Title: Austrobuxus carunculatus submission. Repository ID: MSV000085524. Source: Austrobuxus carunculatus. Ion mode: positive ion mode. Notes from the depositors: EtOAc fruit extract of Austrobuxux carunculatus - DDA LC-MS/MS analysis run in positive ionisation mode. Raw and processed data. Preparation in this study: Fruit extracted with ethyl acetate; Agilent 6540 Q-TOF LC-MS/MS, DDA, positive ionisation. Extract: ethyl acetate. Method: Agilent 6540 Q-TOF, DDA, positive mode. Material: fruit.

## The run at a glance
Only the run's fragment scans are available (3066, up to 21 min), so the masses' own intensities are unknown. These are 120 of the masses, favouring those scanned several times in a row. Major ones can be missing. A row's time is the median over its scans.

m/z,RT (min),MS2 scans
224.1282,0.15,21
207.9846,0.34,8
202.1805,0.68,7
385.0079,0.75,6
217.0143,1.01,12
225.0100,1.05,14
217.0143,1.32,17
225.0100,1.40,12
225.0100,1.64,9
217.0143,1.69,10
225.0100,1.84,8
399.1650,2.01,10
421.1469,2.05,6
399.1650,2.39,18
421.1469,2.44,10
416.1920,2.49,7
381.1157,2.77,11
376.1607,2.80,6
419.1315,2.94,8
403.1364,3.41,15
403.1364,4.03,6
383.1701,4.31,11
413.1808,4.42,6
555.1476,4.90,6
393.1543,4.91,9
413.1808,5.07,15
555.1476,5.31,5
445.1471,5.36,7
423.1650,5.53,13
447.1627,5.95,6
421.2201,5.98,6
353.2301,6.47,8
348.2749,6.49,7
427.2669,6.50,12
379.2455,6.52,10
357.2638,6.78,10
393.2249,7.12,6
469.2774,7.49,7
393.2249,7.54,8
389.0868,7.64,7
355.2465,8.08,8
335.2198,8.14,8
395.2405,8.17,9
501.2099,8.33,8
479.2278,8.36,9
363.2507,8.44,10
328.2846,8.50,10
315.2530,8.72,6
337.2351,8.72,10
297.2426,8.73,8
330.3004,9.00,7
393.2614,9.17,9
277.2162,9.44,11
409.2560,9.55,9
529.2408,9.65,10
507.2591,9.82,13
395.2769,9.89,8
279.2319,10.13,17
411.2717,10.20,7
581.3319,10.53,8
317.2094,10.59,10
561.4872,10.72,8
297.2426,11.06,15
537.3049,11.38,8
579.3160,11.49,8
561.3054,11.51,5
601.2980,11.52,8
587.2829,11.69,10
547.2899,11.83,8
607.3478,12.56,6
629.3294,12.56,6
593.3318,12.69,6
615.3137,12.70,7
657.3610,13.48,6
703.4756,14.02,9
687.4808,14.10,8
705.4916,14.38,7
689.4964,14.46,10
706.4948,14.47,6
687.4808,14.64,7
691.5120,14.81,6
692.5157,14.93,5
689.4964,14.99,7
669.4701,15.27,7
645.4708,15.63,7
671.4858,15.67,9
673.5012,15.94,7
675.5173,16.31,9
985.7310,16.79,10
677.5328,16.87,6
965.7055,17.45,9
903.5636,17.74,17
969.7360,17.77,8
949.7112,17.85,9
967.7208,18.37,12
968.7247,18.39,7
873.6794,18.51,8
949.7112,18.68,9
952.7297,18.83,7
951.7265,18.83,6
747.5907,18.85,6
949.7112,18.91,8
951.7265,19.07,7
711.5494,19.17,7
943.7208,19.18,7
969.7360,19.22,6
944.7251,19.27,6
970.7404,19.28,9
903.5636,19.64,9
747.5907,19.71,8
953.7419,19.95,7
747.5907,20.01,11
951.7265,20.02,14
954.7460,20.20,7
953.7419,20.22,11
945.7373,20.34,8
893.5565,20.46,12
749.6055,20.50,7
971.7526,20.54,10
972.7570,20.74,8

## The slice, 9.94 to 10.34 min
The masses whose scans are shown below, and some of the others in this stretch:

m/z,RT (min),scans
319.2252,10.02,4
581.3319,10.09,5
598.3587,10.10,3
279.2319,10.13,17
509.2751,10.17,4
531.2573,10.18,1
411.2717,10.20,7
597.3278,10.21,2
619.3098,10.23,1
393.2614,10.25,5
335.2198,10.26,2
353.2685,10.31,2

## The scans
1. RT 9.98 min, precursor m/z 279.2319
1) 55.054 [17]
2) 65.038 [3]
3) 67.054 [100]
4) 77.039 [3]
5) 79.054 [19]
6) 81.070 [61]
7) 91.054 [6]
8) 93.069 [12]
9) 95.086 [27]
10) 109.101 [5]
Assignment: Composition C18H31O2+; not identified further. Estimated probability 1.00.
Assigned peaks: 109.101: C8H13+; 95.086: C7H11+; 93.069: C7H9+; 91.054: C7H7+; 81.070: C6H9+; 79.054: C6H7+; 67.054: C5H7+; 55.054: C4H7+

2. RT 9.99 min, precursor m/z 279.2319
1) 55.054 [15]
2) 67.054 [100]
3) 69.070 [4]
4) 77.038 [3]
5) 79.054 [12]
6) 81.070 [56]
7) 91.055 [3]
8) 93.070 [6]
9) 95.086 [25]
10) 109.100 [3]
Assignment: Composition C18H31O2+; not identified further. Estimated probability 1.00.
Assigned peaks: 95.086: C7H11+; 93.070: C7H9+; 81.070: C6H9+; 79.054: C6H7+; 69.070: C5H9+; 67.054: C5H7+; 55.054: C4H7+

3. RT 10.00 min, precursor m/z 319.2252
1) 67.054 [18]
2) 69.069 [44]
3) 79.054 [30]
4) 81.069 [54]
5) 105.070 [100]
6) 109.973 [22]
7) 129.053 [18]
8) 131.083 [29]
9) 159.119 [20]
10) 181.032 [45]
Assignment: Small ions: 105.070 C8H9+, 79.054 C6H7+, 69.069 C5H9+, 67.054 C5H7+. No confident formula. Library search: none.

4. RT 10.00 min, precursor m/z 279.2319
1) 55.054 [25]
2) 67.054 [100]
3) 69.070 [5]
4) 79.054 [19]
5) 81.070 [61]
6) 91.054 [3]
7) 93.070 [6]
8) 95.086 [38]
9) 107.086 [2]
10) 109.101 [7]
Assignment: Composition C18H31O2+; not identified further. Estimated probability 1.00.
Assigned peaks: 109.101: C8H13+; 95.086: C7H11+; 93.070: C7H9+; 81.070: C6H9+; 79.054: C6H7+; 69.070: C5H9+; 67.054: C5H7+; 55.054: C4H7+

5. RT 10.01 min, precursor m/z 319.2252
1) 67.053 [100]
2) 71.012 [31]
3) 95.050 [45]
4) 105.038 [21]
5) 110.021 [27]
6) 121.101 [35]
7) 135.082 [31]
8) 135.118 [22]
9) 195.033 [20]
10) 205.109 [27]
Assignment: Small ions: 121.101 C9H13+, 95.050 C6H7O+. No confident formula. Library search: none.

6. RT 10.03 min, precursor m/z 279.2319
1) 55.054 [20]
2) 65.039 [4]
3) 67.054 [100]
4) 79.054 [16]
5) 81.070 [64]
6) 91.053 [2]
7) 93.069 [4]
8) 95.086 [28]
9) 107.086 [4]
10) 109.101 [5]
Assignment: Composition C18H31O2+; not identified further. Estimated probability 1.00.
Assigned peaks: 109.101: C8H13+; 95.086: C7H11+; 93.069: C7H9+; 81.070: C6H9+; 79.054: C6H7+; 67.054: C5H7+; 55.054: C4H7+

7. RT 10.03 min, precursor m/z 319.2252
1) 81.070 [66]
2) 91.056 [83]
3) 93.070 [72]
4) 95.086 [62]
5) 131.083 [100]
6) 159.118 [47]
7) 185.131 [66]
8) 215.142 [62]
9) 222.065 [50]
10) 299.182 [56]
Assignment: Small ions: 95.086 C7H11+, 93.070 C7H9+, 81.070 C6H9+. No confident formula. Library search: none.

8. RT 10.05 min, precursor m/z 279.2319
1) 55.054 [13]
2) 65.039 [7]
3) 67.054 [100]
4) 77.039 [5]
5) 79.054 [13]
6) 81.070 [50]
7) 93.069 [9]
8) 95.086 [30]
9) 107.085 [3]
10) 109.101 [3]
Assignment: Composition C18H31O2+; not identified further. Estimated probability 1.00.
Assigned peaks: 95.086: C7H11+; 93.069: C7H9+; 81.070: C6H9+; 79.054: C6H7+; 77.039: C6H5+; 67.054: C5H7+; 65.039: C5H5+; 55.054: C4H7+

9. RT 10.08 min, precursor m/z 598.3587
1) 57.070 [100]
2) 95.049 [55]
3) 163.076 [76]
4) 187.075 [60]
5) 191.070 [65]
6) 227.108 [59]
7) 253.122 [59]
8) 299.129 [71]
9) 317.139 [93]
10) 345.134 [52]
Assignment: Ion formula probably C31H52NO10+. Estimated probability 0.60.
Assigned peaks: 317.139: C18H21O5+; 299.129: C21H17NO+•; 253.122: C17H17O2+; 191.070: C11H11O3+; 187.075: C12H11O2+; 163.076: C10H11O2+; 95.049: C6H7O+; 57.070: C4H9+

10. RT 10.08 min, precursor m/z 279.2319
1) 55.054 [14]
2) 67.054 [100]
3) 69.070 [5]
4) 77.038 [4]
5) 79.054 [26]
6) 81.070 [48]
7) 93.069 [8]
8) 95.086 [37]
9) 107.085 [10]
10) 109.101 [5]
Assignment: Composition C18H31O2+; not identified further. Estimated probability 1.00.
Assigned peaks: 109.101: C8H13+; 107.085: C8H11+; 95.086: C7H11+; 81.070: C6H9+; 79.054: C6H7+; 77.038: C6H5+; 69.070: C5H9+; 67.054: C5H7+; 55.054: C4H7+

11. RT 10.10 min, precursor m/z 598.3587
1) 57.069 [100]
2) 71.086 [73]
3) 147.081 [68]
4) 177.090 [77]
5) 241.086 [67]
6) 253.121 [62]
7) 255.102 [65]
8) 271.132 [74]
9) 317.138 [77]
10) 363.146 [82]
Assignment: Ion formula probably C31H52NO10+. Estimated probability 0.58.
Assigned peaks: 317.138: C18H21O5+; 271.132: C17H19O3+; 255.102: C16H15O3+; 253.121: C17H17O2+; 241.086: C15H13O3+; 177.090: C11H13O2+; 147.081: C10H11O+; 71.086: C5H11+; 57.069: C4H9+

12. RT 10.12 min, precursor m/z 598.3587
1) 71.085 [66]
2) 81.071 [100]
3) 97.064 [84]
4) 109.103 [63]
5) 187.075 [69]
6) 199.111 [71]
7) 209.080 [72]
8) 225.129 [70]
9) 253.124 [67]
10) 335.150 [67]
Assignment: Ion formula probably C31H52NO10+. Estimated probability 0.60.
Candidates for C31H51NO10 [M+H]+, with the chance of each: 0.18 Onnamide F, C=C1CC(OC)(C(O)C(=O)NC(OC)C2CC(OC)C(C)(C)C(CC(O)CCCC=CC=CC(=O)O)O2)OC(C)C1C; 0.82 other
Assigned peaks: 209.080: C11H13O4+; 199.111: C14H15O+; 187.075: C12H11O2+; 97.064: C6H9O+; 81.071: C6H9+; 71.085: C5H11+

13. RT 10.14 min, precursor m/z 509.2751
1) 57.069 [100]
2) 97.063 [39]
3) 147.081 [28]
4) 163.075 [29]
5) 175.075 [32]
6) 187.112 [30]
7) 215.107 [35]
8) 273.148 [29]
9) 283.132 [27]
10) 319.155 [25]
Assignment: Small ions: 57.069 C4H9+. No confident formula. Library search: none.

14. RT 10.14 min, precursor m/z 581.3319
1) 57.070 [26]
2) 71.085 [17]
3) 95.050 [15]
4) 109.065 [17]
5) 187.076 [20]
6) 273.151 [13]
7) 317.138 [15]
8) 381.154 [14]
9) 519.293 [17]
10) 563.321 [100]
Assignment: Ion formula probably C31H49O10+. Estimated probability 0.60.
Assigned peaks: 563.321: C31H47O9+ (H2O lost); 519.293: C29H43O8+ (C2H6O2 lost); 381.154: C19H25O8+; 317.138: C18H21O5+; 187.076: C12H11O2+; 109.065: C7H9O+; 95.050: C6H7O+; 71.085: C5H11+; 57.070: C4H9+

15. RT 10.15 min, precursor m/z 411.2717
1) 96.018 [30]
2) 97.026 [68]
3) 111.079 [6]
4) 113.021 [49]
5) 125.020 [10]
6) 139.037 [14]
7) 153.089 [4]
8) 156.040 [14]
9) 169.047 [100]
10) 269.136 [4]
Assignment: Ion C21H40NaO6+, likely [M+Na]+ of C21H40O6; structure open. Estimated probability 0.82.
Assigned peaks: 269.136: C12H22NaO5+; 169.047: C6H10NaO4+; 153.089: C7H14NaO2+; 139.037: C5H8NaO3+; 125.020: C4H6NaO3+; 113.021: C3H6NaO3+; 111.079: C7H11O+; 97.026: C3H6NaO2+

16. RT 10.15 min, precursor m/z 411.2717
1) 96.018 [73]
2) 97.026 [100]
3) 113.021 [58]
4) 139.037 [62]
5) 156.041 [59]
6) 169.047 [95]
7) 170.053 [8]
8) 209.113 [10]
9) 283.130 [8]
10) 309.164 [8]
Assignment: Ion C21H40NaO6+, likely [M+Na]+ of C21H40O6; structure open. Estimated probability 0.82.
Assigned peaks: 169.047: C6H10NaO4+; 156.041: C7H8O4+•; 139.037: C5H8NaO3+; 113.021: C3H6NaO3+; 97.026: C3H6NaO2+

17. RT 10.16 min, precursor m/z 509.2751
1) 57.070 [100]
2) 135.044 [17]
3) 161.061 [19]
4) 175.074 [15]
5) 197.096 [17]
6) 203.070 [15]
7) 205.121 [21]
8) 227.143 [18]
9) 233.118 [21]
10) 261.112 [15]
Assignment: Small ions: 57.070 C4H9+. No confident formula. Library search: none.

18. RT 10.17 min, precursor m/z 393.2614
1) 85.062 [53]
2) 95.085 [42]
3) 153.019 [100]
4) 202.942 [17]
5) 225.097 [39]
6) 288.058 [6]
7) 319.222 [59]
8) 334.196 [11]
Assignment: Ion formula probably C21H38NaO5+. This ion alone may not settle the call.

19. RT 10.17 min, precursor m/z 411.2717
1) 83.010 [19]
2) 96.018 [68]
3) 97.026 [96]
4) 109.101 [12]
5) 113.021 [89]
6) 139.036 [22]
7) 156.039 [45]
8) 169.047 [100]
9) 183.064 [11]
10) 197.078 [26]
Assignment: Ion C21H40NaO6+, likely [M+Na]+ of C21H40O6; structure open. Estimated probability 0.82.
Assigned peaks: 197.078: C8H14NaO4+; 169.047: C6H10NaO4+; 139.036: C5H8NaO3+; 113.021: C3H6NaO3+; 109.101: C8H13+; 97.026: C3H6NaO2+; 83.010: C2H4NaO2+

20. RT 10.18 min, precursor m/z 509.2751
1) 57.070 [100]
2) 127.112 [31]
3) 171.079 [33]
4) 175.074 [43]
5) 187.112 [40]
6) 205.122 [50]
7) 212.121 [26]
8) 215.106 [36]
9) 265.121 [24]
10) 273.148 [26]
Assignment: Small ions: 127.112 C8H15O+, 57.070 C4H9+. No confident formula. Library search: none.

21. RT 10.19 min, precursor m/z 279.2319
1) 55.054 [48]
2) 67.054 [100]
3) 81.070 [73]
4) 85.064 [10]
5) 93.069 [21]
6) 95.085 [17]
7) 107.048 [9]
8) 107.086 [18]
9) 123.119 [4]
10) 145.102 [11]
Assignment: Ion C18H31O2+, likely [M+H]+ of C18H30O2; structure open. Estimated probability 0.72. Class: Fatty Acyls.
Assigned peaks: 145.102: C11H13+; 107.086: C8H11+; 95.085: C7H11+; 85.064: C5H9O+; 81.070: C6H9+; 67.054: C5H7+; 55.054: C4H7+

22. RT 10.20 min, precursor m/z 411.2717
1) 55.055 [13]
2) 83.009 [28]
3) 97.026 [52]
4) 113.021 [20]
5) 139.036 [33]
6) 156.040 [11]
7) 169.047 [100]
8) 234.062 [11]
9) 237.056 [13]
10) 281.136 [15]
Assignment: Ion C21H40NaO6+, likely [M+Na]+ of C21H40O6; structure open. A better scan would help confirm this. Estimated probability 0.80.
Assigned peaks: 281.136: C13H22NaO5+; 169.047: C6H10NaO4+; 139.036: C5H8NaO3+; 113.021: C3H6NaO3+; 97.026: C3H6NaO2+; 55.055: C4H7+

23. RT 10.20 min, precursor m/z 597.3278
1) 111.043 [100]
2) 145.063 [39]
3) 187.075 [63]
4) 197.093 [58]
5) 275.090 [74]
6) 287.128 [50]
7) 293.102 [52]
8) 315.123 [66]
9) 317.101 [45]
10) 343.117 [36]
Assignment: No confident formula. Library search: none.

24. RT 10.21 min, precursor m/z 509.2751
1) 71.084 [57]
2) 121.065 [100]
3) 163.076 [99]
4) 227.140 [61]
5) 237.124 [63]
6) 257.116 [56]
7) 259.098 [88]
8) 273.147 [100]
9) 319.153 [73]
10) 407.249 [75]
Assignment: Small ions: 121.065 C8H9O+. No confident formula. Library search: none.

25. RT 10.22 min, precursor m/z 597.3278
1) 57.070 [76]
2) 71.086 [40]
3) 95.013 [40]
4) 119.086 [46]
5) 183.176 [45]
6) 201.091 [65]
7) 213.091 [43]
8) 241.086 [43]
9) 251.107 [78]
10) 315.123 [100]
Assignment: Small ions: 119.086 C9H11+, 95.013 C5H3O2+, 71.086 C5H11+, 57.070 C4H9+. No confident formula. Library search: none.

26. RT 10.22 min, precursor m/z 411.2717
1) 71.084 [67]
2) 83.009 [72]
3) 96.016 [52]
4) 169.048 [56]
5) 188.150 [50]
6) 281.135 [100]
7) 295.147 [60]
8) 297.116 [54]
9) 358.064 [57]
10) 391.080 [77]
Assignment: Ion formula probably C21H40NaO6+. A better scan would help confirm this. Some main peaks are unassigned, so the spectrum may be mixed.

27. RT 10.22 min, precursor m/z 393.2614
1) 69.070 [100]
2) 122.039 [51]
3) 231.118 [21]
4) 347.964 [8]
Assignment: Ion formula probably C21H38NaO5+. This ion alone may not settle the call. Estimated probability 0.84.
Assigned peaks: 69.070: C5H9+

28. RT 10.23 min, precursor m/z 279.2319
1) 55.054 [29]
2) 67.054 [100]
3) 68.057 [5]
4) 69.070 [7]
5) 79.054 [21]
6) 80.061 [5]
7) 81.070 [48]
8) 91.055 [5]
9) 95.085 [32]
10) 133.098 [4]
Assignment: Ion C18H31O2+, likely [M+H]+ of C18H30O2; structure open. Estimated probability 0.74.
Assigned peaks: 95.085: C7H11+; 91.055: C7H7+; 81.070: C6H9+; 79.054: C6H7+; 69.070: C5H9+; 67.054: C5H7+; 55.054: C4H7+

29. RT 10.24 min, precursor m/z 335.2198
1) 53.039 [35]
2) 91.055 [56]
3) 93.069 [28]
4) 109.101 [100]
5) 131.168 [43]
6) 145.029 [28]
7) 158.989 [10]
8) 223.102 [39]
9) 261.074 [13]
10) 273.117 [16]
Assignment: Ion formula probably C18H32NaO4+. Estimated probability 0.66.
Assigned peaks: 109.101: C8H13+; 93.069: C7H9+; 91.055: C7H7+; 53.039: C4H5+

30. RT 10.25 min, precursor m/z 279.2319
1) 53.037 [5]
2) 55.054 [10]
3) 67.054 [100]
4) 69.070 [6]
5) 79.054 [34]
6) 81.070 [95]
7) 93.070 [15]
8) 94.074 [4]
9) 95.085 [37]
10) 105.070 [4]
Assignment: Ion C18H31O2+, likely [M+H]+ of C18H30O2; structure open. Estimated probability 0.74.
Assigned peaks: 105.070: C8H9+; 95.085: C7H11+; 93.070: C7H9+; 81.070: C6H9+; 79.054: C6H7+; 69.070: C5H9+; 67.054: C5H7+; 55.054: C4H7+

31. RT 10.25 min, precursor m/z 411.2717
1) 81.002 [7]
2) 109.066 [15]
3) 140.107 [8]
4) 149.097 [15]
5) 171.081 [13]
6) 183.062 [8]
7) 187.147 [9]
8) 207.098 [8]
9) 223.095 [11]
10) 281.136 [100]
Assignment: Ion C21H40NaO6+, likely [M+Na]+ of C21H40O6; structure open. A better scan would help confirm this. Estimated probability 0.80.
Assigned peaks: 281.136: C13H22NaO5+; 223.095: C10H16NaO4+; 187.147: C14H19+; 183.062: C7H12NaO4+; 171.081: C12H11O+; 109.066: C7H9O+

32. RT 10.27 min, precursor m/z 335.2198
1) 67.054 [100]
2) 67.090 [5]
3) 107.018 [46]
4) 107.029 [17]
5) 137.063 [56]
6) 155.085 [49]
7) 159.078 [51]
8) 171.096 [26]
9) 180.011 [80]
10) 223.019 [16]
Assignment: Small ions: 67.054 C5H7+. No confident formula. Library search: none.

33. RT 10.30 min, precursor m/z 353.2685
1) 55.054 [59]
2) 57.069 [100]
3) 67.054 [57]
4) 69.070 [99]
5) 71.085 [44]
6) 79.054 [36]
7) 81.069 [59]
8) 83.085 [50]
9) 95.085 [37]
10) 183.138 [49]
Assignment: Composition C21H37O4+; not identified further. Estimated probability 0.99.
Assigned peaks: 183.138: C11H19O2+; 95.085: C7H11+; 83.085: C6H11+; 81.069: C6H9+; 79.054: C6H7+; 71.085: C5H11+; 69.070: C5H9+; 67.054: C5H7+; 57.069: C4H9+; 55.054: C4H7+

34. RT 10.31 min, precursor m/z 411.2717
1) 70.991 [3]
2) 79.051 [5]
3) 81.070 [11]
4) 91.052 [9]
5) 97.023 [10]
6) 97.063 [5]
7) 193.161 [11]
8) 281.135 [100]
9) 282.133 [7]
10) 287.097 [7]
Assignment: Ion C21H40NaO6+, likely [M+Na]+ of C21H40O6; structure open. A better scan would help confirm this. Estimated probability 0.80.
Assigned peaks: 281.135: C13H22NaO5+; 97.063: C4H10NaO+; 81.070: C6H9+

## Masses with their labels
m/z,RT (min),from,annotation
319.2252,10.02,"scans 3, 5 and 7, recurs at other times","unknown (perhaps background, or a peak's tail)"
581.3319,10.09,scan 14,tentatively C31H49O10+
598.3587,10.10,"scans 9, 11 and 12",tentatively C31H52NO10+
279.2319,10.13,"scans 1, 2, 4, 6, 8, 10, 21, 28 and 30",probably C18H30O2 [M+H]+
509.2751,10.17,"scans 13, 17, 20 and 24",unknown
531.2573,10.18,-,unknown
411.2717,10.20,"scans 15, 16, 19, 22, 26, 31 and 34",probably C21H40O6 [M+Na]+
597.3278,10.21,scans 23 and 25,unknown
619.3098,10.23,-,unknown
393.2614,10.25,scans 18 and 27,tentatively C21H38NaO5+
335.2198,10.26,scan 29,tentatively C18H32NaO4+
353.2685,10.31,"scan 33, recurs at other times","C21H37O4+ (perhaps background, or a peak's tail)"